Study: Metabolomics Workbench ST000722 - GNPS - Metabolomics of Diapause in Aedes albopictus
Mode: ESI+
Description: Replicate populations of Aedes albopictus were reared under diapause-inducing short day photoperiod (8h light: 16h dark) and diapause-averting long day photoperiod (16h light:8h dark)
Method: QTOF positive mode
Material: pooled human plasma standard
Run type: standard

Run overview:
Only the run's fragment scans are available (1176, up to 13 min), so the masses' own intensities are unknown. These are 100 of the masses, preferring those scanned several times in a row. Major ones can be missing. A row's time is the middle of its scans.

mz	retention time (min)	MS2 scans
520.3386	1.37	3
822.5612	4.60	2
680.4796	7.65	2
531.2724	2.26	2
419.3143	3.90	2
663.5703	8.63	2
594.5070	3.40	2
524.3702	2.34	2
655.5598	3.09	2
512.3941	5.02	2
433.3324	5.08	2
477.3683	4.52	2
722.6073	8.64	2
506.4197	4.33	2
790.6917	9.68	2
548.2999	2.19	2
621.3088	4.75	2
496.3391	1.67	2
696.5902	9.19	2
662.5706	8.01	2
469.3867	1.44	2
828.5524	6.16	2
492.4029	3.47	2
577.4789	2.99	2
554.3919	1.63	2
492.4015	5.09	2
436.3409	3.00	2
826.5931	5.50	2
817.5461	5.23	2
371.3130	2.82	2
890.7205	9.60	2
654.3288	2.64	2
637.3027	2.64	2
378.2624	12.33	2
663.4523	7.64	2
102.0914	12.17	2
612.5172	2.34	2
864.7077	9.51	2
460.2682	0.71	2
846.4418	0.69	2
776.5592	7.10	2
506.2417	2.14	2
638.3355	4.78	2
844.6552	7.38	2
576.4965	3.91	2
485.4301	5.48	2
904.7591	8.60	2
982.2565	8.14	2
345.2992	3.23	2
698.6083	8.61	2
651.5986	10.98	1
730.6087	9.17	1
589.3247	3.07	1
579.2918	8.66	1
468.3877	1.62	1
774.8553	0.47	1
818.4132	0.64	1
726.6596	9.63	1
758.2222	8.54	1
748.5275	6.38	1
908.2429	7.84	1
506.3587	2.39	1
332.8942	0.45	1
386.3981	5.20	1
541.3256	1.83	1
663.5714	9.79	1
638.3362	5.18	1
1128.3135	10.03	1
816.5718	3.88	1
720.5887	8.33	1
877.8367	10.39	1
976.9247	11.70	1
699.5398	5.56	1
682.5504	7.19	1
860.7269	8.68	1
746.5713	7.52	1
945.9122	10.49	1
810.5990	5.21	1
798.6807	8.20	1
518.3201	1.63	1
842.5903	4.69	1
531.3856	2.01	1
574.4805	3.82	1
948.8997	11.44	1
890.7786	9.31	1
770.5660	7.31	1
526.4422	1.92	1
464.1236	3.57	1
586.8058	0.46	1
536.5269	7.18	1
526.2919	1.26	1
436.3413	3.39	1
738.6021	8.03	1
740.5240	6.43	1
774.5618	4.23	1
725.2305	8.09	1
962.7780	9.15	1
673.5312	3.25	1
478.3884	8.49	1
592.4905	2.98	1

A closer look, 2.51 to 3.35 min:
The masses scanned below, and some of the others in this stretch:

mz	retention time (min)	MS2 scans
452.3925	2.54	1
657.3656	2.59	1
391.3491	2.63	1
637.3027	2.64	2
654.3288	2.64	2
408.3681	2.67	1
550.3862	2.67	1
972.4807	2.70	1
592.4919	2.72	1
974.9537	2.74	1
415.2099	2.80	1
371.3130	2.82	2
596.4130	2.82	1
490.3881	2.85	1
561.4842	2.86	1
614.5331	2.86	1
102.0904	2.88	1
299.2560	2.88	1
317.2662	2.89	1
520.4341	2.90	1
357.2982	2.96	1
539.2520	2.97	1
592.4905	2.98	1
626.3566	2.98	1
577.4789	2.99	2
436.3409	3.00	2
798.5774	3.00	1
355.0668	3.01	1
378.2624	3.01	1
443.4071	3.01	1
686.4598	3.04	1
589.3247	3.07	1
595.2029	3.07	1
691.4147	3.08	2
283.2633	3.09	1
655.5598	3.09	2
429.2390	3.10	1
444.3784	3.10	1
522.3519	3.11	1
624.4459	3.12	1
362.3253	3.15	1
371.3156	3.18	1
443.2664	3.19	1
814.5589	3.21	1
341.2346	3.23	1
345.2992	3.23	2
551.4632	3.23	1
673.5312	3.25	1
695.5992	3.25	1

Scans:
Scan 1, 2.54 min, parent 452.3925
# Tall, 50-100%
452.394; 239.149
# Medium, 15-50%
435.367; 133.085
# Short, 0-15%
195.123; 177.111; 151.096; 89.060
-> Likely formula C24H50O6 ([M+NH4]+, ion C24H54NO6+).
Candidates for C24H50O6 [M+NH4]+, with the chance of each: CCCCCCCCCCCCCCOCCOCCOCCOCCOCCO: 0.43 | CCCCCCCCCCCCC(C)OCCOCCOCCOCCOCCO (in silico): 0.05 | not listed: 0.52
Fragment ions: m/z 452.394 C24H54NO6+ (precursor) | m/z 435.367 C24H51O6+ loss of NH3 | m/z 239.149 C10H23O6+

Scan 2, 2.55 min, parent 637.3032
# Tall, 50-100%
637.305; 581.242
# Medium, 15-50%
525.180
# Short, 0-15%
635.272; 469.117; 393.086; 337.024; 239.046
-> Tentative composition C33H51O8P2+. This ion alone may not settle the call.
Fragment ions: m/z 637.305 C33H51O8P2+ (precursor) | m/z 581.242 C29H43O8P2+ loss of C4H8 | m/z 525.180 C25H35O8P2+ | m/z 469.117 C21H27O8P2+ | m/z 393.086 C15H23O8P2+

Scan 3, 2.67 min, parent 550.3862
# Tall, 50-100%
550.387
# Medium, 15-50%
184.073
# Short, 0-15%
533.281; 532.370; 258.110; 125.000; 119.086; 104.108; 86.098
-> lysophosphatidylcholine; LPC 20:1; C28H56NO7P; [M+H]+. The chain is known only by its carbons and double bonds.
Fragment ions: m/z 550.387 C28H57NO7P+ (precursor) | m/z 184.073 C5H15NO4P+ | m/z 119.086 C9H11+ | m/z 104.108 C5H14NO+

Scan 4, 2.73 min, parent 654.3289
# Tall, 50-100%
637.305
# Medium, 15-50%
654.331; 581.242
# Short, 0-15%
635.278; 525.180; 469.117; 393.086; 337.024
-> [M+NH4]+ of C33H50O8P2; best candidate, uncertain: CC(C)(C)c1ccc(OP2(=O)OCC3(CO2)COP(=O)(Oc2ccc(C(C)(C)C)cc2C(C)(C)C)OC3)c(C(C)(C)C)c1.
Candidates for C33H50O8P2 [M+NH4]+, with the chance of each: CC(C)(C)c1ccc(OP2(=O)OCC3(CO2)COP(=O)(Oc2ccc(C(C)(C)C)cc2C(C)(C)C)OC3)c(C(C)(C)C)c1: 0.63 | not listed: 0.37
Fragment ions: m/z 654.331 C33H54NO8P2+ (precursor) | m/z 637.305 C33H51O8P2+ loss of NH3 | m/z 581.242 C29H43O8P2+ loss of C4H11N | m/z 525.180 C25H35O8P2+

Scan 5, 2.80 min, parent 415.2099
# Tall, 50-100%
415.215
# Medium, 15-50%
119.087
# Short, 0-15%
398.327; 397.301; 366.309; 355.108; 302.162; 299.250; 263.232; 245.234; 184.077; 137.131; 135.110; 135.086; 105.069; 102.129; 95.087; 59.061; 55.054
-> By mass alone: 137.131 C10H17+, 55.054 C4H7+. Formula: undetermined. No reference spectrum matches.

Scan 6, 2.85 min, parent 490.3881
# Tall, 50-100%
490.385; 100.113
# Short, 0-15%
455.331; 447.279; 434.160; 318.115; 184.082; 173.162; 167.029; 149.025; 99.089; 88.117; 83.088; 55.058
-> By mass alone: 100.113 C6H14N+. Ranked ion formulas (unconfirmed): C30H52NO4+, score 0.11. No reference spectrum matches.

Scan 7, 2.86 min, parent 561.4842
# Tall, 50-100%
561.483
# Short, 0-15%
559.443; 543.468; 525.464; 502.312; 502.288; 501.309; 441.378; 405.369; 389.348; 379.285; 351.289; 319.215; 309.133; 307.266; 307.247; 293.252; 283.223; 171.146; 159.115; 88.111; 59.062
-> Mass differences fit 2 H2O to 525.464. By mass alone: 88.111 C5H14N+. Formula: undetermined. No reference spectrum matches.

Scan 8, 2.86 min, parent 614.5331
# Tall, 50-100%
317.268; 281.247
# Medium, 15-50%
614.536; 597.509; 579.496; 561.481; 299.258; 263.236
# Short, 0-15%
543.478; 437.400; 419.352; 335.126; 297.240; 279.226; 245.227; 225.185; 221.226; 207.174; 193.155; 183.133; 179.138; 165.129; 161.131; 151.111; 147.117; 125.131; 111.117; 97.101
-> Likely formula C36H68O6 ([M+NH4]+, ion C36H72NO6+).
Fragment ions: m/z 614.536 C36H72NO6+ (precursor) | m/z 597.509 C36H69O6+ loss of NH3 | m/z 579.496 C36H67O5+ loss of H2O + NH3 | m/z 317.268 C18H37O4+ | m/z 299.258 C18H35O3+ | m/z 281.247 C18H33O2+ | m/z 263.236 C18H31O+ | m/z 245.227 C18H29+

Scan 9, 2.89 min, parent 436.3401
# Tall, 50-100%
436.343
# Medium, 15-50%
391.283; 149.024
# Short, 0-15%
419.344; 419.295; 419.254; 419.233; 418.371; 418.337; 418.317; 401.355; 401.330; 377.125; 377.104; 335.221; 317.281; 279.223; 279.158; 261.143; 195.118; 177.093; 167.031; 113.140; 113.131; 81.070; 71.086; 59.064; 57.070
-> Tentative composition C26H46NO4+. A better scan would help confirm this.
Fragment ions: m/z 436.343 C26H46NO4+ (precursor) | m/z 401.330 C26H43NO2+• | m/z 391.283 C24H39O4+ loss of C2H7N | m/z 335.221 C20H31O4+ | m/z 279.158 C16H23O4+ | m/z 149.024 C8H5O3+

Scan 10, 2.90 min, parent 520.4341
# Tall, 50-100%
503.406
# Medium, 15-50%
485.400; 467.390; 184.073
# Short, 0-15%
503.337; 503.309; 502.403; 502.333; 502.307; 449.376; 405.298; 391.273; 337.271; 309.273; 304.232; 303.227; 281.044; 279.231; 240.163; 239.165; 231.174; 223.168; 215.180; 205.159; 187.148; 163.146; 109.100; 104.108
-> Mass differences fit NH3 to 503.406. Ranked ion formulas (unconfirmed): C32H58NO4+, score 0.85. Assuming C32H58NO4+: assigned product ions: 503.406 C32H55O4+, 485.400 C32H53O3+, 467.390 C32H51O2+, 279.231 C18H31O2+, 239.165 C14H23O3+, 223.168 C14H23O2+. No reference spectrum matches.

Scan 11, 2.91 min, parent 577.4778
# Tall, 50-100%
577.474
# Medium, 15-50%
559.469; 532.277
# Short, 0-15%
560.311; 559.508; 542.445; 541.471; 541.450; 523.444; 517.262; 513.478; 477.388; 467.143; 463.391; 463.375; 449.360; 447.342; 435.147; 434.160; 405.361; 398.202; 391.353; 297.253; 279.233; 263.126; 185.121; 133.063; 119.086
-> Mass differences fit H2O to 559.469. By mass alone: 119.086 C9H11+. Formula: undetermined. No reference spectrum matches.

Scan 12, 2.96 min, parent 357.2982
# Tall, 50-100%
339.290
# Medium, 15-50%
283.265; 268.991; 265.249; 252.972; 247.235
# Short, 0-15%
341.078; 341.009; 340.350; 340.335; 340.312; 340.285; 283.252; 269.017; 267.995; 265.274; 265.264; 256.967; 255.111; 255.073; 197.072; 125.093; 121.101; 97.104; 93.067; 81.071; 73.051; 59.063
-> A weak lead: MG 18:1, C21H40O4, [M+H]+.

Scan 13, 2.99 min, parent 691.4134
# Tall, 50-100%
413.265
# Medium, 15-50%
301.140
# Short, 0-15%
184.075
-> Tentative composition C40H60NaO8+. A better scan would help confirm this.
Fragment ions: m/z 413.265 C24H38NaO4+ | m/z 301.140 C16H22NaO4+

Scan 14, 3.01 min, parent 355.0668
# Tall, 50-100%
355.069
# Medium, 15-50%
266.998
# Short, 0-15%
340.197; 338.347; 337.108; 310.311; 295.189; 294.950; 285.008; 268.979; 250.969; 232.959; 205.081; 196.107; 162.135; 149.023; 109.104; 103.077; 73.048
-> Likely siloxane background ion.

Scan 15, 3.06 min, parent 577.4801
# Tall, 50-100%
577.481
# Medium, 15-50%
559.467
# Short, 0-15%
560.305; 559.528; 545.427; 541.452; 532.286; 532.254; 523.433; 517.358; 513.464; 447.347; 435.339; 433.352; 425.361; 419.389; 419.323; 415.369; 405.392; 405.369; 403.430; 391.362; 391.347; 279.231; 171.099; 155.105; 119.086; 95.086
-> Tentative composition C36H65O5+.

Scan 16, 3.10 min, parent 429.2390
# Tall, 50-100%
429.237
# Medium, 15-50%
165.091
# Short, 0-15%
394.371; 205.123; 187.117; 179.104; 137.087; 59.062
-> Likely formula C24H38O4 ([M+K]+, ion C24H38KO4+). This ion alone may not settle the call.
Fragment ions: m/z 429.237 C24H38KO4+ (precursor) | m/z 205.123 C13H17O2+ | m/z 165.091 C10H13O2+

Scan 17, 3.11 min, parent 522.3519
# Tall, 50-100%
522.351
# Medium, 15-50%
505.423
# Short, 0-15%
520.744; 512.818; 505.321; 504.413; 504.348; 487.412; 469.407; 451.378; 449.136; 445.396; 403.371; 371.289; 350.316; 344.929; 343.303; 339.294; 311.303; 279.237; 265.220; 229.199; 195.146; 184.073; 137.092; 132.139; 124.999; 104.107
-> Lipid: LPC 18:1 (C26H52NO7P, [M+H]+).
Fragment ions: m/z 522.351 C26H53NO7P+ (precursor) | m/z 184.073 C5H15NO4P+ | m/z 132.139 C7H18NO+ | m/z 124.999 C2H6O4P+ | m/z 104.107 C5H14NO+

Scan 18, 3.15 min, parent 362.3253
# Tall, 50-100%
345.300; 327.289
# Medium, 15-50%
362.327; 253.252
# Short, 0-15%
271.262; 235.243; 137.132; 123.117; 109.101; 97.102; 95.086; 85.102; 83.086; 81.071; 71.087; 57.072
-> Probably MG 17:0, C20H40O4, as [M+NH4]+.
Fragment ions: m/z 362.327 C20H44NO4+ (precursor) | m/z 345.300 C20H41O4+ loss of NH3 | m/z 327.289 C20H39O3+ loss of H2O + NH3 | m/z 271.262 C17H35O2+ loss of C3H9NO2 | m/z 253.252 C17H33O+

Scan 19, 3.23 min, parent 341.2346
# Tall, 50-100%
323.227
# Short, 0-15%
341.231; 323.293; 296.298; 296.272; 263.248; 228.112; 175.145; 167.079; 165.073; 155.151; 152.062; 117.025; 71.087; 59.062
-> Reads as calcium adduct ion (CaC18H37O3+).

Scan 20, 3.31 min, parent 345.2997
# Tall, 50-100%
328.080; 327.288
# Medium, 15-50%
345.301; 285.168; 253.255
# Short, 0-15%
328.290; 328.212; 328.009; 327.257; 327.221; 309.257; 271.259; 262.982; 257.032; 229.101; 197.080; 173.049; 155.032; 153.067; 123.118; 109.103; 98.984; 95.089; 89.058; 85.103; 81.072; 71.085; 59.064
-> Elutes with scan 18, and the two masses fit one molecule, C20H40O4, as [M+NH4]+ there and [M+H]+ here. So this ion is probably C20H41O4+.

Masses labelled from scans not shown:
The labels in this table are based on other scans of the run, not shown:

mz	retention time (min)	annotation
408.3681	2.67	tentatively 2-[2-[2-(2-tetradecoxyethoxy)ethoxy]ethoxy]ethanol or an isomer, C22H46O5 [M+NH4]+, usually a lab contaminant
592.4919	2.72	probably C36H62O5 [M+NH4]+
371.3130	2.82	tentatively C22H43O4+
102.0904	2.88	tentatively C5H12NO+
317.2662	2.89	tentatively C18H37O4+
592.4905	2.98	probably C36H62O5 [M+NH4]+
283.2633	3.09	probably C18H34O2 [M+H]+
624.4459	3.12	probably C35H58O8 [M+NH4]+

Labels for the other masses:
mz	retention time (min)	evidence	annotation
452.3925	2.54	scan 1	probably C24H50O6 [M+NH4]+
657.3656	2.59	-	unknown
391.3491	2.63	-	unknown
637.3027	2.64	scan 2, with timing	probably [M+H]+ of the molecule that gives 654.3288 (C33H50O8P2), usually a lab contaminant
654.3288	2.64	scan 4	tentatively CC(C)(C)c1ccc(OP2(=O)OCC3(CO2)COP(=O)(Oc2ccc(C(C)(C)C)cc2C(C)(C)C)OC3)c(C(C)(C)C)c1, C33H50O8P2 [M+NH4]+, usually a lab contaminant
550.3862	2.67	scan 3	LPC 20:1, C28H56NO7P [M+H]+
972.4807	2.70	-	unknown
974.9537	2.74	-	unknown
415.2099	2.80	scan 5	unknown
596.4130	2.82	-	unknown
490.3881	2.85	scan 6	unknown
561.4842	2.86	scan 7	unknown
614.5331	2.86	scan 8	probably C36H68O6 [M+NH4]+
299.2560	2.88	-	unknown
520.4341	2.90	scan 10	unknown
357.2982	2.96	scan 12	tentatively MG 18:1, C21H40O4 [M+H]+
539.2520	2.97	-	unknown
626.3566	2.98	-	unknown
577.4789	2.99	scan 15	tentatively C36H65O5+
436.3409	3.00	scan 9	tentatively C26H46NO4+
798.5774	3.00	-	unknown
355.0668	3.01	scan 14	probably a siloxane background ion
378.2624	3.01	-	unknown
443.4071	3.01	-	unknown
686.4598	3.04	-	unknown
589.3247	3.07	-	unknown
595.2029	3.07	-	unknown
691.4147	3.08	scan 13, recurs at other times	tentatively C40H60NaO8+ (perhaps background, or a peak's tail)
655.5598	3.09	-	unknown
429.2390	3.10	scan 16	probably C24H38O4 [M+K]+
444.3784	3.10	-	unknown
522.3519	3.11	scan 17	LPC 18:1, C26H52NO7P [M+H]+
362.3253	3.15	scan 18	likely MG 17:0, C20H40O4 [M+NH4]+
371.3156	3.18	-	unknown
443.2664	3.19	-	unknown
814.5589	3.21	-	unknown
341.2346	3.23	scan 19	probably a calcium adduct ion
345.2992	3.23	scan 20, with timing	probably [M+H]+ of the molecule that gives 362.3253 (likely MG 17:0)
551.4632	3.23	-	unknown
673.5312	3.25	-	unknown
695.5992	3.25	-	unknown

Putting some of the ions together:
- At 2.64 min, 2 masses probably come from one molecule, tentatively CC(C)(C)c1ccc(OP2(=O)OCC3(CO2)COP(=O)(Oc2ccc(C(C)(C)C)cc2C(C)(C)C)OC3)c(C(C)(C)C)c1 (C33H50O8P2), usually a lab contaminant: 654.3288 [M+NH4]+ and 637.3027 [M+H]+.
- At 3.15 min, 2 masses probably come from one molecule, likely MG 17:0 (C20H40O4): 362.3253 [M+NH4]+ and 345.2992 [M+H]+.